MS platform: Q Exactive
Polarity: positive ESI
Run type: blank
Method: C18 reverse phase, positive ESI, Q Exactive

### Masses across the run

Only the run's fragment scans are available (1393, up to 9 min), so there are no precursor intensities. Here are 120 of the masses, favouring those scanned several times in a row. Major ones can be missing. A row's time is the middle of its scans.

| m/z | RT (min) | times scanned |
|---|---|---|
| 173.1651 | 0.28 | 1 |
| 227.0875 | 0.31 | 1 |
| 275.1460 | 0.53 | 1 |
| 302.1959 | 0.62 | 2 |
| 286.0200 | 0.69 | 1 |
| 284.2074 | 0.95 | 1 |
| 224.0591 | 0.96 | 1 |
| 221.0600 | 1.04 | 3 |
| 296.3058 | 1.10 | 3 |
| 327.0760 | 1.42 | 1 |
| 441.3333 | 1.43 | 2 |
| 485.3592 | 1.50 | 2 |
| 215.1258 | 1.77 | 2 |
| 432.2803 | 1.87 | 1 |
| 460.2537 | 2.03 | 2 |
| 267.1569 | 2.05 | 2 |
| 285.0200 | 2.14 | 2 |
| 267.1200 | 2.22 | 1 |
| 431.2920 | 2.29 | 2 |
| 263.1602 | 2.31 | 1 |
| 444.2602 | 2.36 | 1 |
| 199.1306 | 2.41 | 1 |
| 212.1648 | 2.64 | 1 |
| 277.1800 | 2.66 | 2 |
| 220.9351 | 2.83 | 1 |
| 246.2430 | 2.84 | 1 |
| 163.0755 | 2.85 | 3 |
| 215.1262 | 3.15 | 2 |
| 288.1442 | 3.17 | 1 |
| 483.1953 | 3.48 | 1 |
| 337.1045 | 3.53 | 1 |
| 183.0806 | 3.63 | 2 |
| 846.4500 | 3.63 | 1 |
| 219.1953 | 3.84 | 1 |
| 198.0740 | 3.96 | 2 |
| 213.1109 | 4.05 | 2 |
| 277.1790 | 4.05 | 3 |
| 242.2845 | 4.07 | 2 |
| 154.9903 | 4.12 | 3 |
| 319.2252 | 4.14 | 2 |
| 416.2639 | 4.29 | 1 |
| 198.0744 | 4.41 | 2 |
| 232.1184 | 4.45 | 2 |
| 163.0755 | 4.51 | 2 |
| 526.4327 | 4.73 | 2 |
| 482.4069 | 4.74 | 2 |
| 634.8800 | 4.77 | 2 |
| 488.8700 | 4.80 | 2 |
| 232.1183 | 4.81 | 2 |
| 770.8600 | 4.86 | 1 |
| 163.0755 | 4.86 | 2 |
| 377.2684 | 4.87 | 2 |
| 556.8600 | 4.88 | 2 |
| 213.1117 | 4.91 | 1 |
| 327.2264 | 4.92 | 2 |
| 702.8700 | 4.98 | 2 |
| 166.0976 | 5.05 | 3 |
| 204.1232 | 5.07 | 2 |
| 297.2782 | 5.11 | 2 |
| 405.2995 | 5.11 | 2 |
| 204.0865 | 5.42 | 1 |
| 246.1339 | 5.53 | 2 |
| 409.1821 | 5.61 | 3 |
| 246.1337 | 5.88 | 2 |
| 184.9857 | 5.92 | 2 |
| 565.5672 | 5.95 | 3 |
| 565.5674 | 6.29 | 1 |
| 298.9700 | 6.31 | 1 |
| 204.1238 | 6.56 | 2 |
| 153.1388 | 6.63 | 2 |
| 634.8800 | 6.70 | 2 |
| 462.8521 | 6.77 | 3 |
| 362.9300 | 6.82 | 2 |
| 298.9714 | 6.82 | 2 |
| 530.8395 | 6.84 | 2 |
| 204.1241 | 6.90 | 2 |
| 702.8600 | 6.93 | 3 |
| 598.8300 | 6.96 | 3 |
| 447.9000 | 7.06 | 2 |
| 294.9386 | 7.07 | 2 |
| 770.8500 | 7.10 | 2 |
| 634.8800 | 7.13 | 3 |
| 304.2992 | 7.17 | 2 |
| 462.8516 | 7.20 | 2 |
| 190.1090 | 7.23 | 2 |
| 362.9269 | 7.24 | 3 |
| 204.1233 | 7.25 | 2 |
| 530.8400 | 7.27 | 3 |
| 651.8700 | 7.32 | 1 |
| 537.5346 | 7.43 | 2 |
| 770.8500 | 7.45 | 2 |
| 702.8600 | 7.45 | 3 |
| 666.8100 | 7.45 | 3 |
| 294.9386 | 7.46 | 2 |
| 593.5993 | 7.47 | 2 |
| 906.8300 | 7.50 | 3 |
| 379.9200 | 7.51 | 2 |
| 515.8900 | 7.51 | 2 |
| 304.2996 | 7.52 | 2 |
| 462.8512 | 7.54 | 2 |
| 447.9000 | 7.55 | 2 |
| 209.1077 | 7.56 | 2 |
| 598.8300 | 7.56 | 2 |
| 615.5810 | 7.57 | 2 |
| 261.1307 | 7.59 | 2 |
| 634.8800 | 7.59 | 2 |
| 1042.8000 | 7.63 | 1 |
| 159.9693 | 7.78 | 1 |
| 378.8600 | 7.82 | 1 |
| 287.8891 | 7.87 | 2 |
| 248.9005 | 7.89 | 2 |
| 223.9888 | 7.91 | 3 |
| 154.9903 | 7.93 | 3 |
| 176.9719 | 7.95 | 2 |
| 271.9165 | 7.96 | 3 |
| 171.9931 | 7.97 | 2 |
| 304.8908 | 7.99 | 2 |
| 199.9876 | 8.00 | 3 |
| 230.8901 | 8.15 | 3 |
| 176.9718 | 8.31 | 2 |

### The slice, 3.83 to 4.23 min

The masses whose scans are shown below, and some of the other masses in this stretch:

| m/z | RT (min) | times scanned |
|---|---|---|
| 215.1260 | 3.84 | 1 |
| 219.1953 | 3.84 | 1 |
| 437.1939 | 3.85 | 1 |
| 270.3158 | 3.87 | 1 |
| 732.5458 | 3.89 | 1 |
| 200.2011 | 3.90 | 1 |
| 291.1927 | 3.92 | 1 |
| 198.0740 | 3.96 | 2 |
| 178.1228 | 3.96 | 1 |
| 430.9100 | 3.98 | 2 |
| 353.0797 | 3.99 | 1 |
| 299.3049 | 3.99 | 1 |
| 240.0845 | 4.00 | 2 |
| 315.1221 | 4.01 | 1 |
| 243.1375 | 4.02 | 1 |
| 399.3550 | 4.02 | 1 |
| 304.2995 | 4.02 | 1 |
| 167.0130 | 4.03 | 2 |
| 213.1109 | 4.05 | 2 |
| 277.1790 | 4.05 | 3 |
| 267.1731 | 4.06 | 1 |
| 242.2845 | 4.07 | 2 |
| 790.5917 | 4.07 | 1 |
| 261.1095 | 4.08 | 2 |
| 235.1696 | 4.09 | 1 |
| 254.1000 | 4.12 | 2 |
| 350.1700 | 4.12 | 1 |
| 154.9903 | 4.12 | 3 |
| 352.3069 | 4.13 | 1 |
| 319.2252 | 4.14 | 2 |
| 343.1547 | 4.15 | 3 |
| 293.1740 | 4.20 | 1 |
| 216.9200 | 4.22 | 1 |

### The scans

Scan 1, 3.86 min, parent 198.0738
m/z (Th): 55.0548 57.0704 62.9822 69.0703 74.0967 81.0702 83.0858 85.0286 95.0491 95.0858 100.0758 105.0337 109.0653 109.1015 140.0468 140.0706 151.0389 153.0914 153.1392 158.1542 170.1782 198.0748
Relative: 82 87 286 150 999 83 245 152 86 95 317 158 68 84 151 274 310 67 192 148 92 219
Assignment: Fragments with one fitting formula: 85.0286 C4H5O2+, 74.0967 C4H12N+, 69.0703 C5H9+, 57.0704 C4H9+, 55.0548 C4H7+.

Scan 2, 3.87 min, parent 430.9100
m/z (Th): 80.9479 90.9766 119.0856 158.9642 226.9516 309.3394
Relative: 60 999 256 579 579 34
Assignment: Likely salt cluster ion.

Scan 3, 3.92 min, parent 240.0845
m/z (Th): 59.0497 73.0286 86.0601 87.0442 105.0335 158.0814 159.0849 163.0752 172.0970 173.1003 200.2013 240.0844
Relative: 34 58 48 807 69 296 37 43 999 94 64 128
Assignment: Likely formula C9H15NO5 ([M+Na]+, ion C9H15NNaO5+). Another ion of the same compound would help confirm this.

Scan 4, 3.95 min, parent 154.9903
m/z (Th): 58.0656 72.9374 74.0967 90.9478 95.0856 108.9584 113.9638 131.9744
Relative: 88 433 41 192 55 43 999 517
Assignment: Likely inorganic or metal-containing ion.

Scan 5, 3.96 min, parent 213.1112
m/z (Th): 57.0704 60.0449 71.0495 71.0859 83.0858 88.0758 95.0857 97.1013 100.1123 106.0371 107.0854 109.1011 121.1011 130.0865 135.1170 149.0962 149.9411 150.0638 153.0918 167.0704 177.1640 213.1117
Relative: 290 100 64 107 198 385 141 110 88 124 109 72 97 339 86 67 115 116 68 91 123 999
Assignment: Ion formula probably C11H17O4+. The call may need more than this one scan.

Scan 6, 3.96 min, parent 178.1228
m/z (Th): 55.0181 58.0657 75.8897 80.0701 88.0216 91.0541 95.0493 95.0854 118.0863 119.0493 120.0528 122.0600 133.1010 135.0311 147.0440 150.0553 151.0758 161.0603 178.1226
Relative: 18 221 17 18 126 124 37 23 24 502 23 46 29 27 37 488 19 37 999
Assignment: Fragments: 133.1010 C10H13+, 122.0600 C7H8NO+, 119.0493 C8H7O+, 95.0493 C6H7O+, 91.0541 C7H7+, 58.0657 C3H8N+. Likely formula C11H15NO ([M+H]+, ion C11H16NO+).

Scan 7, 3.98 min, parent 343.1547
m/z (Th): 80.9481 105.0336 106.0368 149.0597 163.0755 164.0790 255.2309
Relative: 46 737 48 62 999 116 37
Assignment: Tentatively Di(propylene glycol) dibenzoate, CC(COCC(C)OC(=O)c1ccccc1)OC(=O)c1ccccc1 (C20H22O5, [M+H]+). Class: Benzene and substituted derivatives.
Possible structures for C20H22O5 [M+H]+ (probability): Di(propylene glycol) dibenzoate, CC(COCC(C)OC(=O)c1ccccc1)OC(=O)c1ccccc1 0.60; 2-(2-benzoyloxypropoxy)propyl benzoate, CC(COC(=O)c1ccccc1)OCC(C)OC(=O)c1ccccc1 0.11; 3-(3-benzoyloxypropoxy)propyl benzoate, O=C(OCCCOCCCOC(=O)c1ccccc1)c1ccccc1 0.10; 2-(1-benzoyloxypropan-2-yloxy)propyl benzoate, CC(COC(=O)c1ccccc1)OC(C)COC(=O)c1ccccc1 0.09; none of these 0.10

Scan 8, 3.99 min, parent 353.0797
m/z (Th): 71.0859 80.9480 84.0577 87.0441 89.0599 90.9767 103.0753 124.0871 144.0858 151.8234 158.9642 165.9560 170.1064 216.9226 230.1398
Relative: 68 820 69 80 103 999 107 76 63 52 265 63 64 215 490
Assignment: Ion formula probably C18H18KO5+. Another ion of the same compound would help confirm this. Some main peaks are unassigned, so the spectrum may be mixed.

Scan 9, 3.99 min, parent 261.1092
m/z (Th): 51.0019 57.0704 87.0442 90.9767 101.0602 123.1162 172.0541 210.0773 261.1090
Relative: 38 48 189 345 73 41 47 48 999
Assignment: Ion formula probably C13H18NaO4+. A better scan would help confirm this.

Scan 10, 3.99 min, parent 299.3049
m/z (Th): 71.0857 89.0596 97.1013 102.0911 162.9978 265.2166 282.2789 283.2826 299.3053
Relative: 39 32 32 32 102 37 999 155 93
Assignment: Tentatively N-(2-aminoethyl)hexadecanamide, CCCCCCCCCCCCCCCC(=O)NCCN or a related isomer (C18H38N2O, [M+H]+).

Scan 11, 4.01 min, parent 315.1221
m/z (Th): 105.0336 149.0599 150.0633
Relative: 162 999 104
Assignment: [M+H]+ of C18H18O5, probably Diethylene glycol dibenzoate, O=C(OCCOCCOC(=O)c1ccccc1)c1ccccc1.
Possible structures for C18H18O5 [M+H]+ (probability): Diethylene glycol dibenzoate, O=C(OCCOCCOC(=O)c1ccccc1)c1ccccc1 0.84; none of these 0.16

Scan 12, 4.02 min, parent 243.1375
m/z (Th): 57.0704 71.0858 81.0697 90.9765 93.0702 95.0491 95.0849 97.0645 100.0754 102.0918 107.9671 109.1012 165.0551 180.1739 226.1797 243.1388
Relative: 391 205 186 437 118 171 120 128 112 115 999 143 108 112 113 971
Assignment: Composition C14H20NaO2+; not identified further. Another ion of the same compound would help confirm this.

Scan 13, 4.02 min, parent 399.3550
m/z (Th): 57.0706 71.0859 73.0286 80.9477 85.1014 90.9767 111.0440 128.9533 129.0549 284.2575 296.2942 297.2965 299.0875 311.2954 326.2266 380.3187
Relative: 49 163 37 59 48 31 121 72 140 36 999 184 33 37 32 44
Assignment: Peaks explained: 296.2942 C19H38NO+, 129.0549 C6H9O3+, 111.0440 C6H7O2+, 71.0859 C5H11+. Likely pendecamaine, CCCCCCCCCCCCCCCC(=O)NCCC[N+](C)(C)CC(=O)[O-] or a close isomer (C23H46N2O3, [M+H]+). Class: Carboxylic acids and derivatives.

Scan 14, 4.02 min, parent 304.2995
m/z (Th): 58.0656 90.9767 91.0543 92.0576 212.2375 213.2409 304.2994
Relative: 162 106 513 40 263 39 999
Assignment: Fragments: 212.2375 C14H30N+, 91.0543 C7H7+. Tentatively Benzododecinium, CCCCCCCCCCCC[N+](C)(C)Cc1ccccc1 or a related isomer (C21H38N, [M]+).

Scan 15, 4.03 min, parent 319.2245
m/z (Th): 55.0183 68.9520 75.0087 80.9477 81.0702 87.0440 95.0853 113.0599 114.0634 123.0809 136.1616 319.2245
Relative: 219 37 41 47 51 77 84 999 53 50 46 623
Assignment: Ion formula probably C20H31O3+. A better scan would help confirm this.
Possible structures for C20H32O4 [M+H-H2O]+ (probability): CCCCCC(O)CCC1=C(CC=CCCCC(=O)O)C(=O)CC1 0.10; none of these 0.90

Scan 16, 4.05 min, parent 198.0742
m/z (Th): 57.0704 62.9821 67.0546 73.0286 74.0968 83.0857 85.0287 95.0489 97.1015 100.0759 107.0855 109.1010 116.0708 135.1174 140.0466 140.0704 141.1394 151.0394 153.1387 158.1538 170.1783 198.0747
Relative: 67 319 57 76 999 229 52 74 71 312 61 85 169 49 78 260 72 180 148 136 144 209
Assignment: Ion formula probably C9H12NO4+. The call may need more than this one scan.

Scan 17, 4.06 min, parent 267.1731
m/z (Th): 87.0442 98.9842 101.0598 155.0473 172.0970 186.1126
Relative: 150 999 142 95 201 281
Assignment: Fragments: 155.0473 C4H12O4P+, 98.9842 H4O4P+. Tentatively Tributyl phosphate, CCCCOP(=O)(OCCCC)OCCCC (C12H27O4P, [M+H]+). Class: Organic phosphoric acids and derivatives.
Possible structures for C12H27O4P [M+H]+ (probability): Tributyl phosphate, CCCCOP(=O)(OCCCC)OCCCC 0.65; Triisobutyl phosphate, CC(C)COP(=O)(OCC(C)C)OCC(C)C 0.04; none of these 0.31

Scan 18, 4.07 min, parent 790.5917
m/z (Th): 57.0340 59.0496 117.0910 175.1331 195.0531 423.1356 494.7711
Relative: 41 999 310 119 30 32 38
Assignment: [M+NH4]+ of C39H80O14, probably CC(O)COC(C)COC(C)COC(C)COC(C)COC(C)COC(C)COC(C)COC(C)COC(C)COC(C)COC(C)COC(C)CO. Class: Organooxygen compounds.
Possible structures for C39H80O14 [M+NH4]+ (probability): CC(O)COC(C)COC(C)COC(C)COC(C)COC(C)COC(C)COC(C)COC(C)COC(C)COC(C)COC(C)COC(C)CO 0.75; none of these 0.25

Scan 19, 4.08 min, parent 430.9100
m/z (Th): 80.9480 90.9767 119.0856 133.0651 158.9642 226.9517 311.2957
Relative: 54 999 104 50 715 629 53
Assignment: Likely salt cluster ion.

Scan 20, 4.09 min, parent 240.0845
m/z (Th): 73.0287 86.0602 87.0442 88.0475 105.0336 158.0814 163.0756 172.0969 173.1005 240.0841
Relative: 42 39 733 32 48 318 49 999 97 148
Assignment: Likely formula C9H15NO5 ([M+Na]+, ion C9H15NNaO5+). Another ion of the same compound would help confirm this.

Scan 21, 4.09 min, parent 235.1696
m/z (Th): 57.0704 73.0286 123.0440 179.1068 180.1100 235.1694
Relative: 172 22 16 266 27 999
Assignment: Fragments: 179.1068 C11H15O2+, 123.0440 C7H7O2+, 73.0286 C3H5O2+, 57.0704 C4H9+. [M+H]+ of C15H22O2, probably 3,5-Ditert-butyl-4-hydroxybenzaldehyde, CC(C)(C)c1cc(C=O)cc(C(C)(C)C)c1O.
Possible structures for C15H22O2 [M+H]+ (probability): 3,5-Ditert-butyl-4-hydroxybenzaldehyde, CC(C)(C)c1cc(C=O)cc(C(C)(C)C)c1O 0.88; 3,5-Di-tert-butylsalicylaldehyde, CC(C)(C)c1cc(C=O)c(O)c(C(C)(C)C)c1 0.06; none of these 0.06

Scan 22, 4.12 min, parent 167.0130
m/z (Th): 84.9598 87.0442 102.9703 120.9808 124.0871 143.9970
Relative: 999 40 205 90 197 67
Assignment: Likely inorganic or metal-containing ion.

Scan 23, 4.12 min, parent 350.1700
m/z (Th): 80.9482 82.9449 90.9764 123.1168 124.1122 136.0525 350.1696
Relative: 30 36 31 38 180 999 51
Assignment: Tentative formulas, best first: C13H30NNaO6P+, score 0.10; C17H24N3O5+, score 0.08. Fragments with one fitting formula: 124.1122 C8H14N+.

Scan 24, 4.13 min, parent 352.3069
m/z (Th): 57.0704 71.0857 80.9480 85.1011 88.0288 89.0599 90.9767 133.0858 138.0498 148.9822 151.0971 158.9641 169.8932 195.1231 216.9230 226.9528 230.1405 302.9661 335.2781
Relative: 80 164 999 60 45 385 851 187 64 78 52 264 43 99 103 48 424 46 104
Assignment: Peaks explained: 335.2781 C18H39O5+, 71.0857 C5H11+. Likely formula C18H38O5 ([M+NH4]+, ion C18H42NO5+). Some main peaks are unassigned, so the spectrum may be mixed.

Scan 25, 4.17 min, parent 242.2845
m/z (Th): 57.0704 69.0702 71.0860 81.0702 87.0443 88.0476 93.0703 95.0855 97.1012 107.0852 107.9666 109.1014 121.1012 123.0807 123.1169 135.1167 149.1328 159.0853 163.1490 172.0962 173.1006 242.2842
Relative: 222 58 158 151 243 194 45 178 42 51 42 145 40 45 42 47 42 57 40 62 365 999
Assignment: Composition C16H36N+; not identified further.

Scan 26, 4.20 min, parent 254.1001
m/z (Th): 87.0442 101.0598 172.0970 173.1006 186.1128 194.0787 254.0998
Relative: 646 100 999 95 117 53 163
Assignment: Tentatively 2-[acetyl(2-acetyloxyethyl)amino]ethyl acetate, CC(=O)OCCN(CCOC(C)=O)C(C)=O (C10H17NO5, [M+Na]+).
Possible structures for C10H17NO5 [M+Na]+ (probability): 2-[acetyl(2-acetyloxyethyl)amino]ethyl acetate, CC(=O)OCCN(CCOC(C)=O)C(C)=O 0.65; none of these 0.35

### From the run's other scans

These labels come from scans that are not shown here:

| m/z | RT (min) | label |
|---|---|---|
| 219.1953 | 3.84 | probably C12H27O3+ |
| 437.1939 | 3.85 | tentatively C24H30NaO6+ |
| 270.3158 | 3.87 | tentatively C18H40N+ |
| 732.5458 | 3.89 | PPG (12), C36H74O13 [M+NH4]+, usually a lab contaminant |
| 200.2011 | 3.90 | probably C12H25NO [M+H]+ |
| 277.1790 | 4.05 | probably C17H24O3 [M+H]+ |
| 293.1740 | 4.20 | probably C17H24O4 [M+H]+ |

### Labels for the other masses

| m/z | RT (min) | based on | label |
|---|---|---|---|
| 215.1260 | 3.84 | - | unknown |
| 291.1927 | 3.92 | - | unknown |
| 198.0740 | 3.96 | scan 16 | tentatively C9H12NO4+ |
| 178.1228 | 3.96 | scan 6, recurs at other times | probably C11H15NO [M+H]+ (perhaps background, or a peak's tail) |
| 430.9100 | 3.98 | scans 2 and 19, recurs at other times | probably a salt cluster ion (perhaps background, or a peak's tail) |
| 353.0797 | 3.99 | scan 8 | tentatively C18H18KO5+ (the spectrum may be mixed) |
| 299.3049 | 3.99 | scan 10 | tentatively N-(2-aminoethyl)hexadecanamide or an isomer, C18H38N2O [M+H]+, usually a lab contaminant |
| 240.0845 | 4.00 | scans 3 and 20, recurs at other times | probably C9H15NO5 [M+Na]+ (perhaps background, or a peak's tail) |
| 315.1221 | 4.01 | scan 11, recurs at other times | likely Diethylene glycol dibenzoate, C18H18O5 [M+H]+, usually a lab contaminant (perhaps background, or a peak's tail) |
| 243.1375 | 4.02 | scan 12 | probably C14H20NaO2+ |
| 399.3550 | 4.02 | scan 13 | likely pendecamaine or an isomer, C23H46N2O3 [M+H]+, usually a lab contaminant |
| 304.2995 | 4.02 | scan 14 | tentatively Benzododecinium or an isomer, C21H38N [M]+, usually a lab contaminant |
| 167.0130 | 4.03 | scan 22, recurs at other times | probably an inorganic or metal-containing ion (perhaps background, or a peak's tail) |
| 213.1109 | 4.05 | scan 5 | tentatively C11H17O4+ |
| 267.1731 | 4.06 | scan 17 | tentatively Tributyl phosphate, C12H27O4P [M+H]+, usually a lab contaminant |
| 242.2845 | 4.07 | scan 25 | probably C16H36N+ |
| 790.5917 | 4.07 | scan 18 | likely CC(O)COC(C)COC(C)COC(C)COC(C)COC(C)COC(C)COC(C)COC(C)COC(C)COC(C)COC(C)COC(C)CO, C39H80O14 [M+NH4]+, usually a lab contaminant |
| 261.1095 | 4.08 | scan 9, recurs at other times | tentatively C13H18NaO4+ (perhaps background, or a peak's tail) |
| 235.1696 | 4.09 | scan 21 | likely 3,5-Ditert-butyl-4-hydroxybenzaldehyde, C15H22O2 [M+H]+, usually a lab contaminant |
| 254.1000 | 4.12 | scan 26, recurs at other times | tentatively 2-[acetyl(2-acetyloxyethyl)amino]ethyl acetate, C10H17NO5 [M+Na]+, usually a lab contaminant (perhaps background, or a peak's tail) |
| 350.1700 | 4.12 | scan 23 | unknown |
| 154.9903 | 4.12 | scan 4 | probably an inorganic or metal-containing ion |
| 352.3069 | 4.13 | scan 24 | probably C18H38O5 [M+NH4]+ (the spectrum may be mixed) |
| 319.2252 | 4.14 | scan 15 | tentatively C20H31O3+ |
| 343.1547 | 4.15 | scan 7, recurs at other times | tentatively Di(propylene glycol) dibenzoate, C20H22O5 [M+H]+, usually a lab contaminant (perhaps background, or a peak's tail) |
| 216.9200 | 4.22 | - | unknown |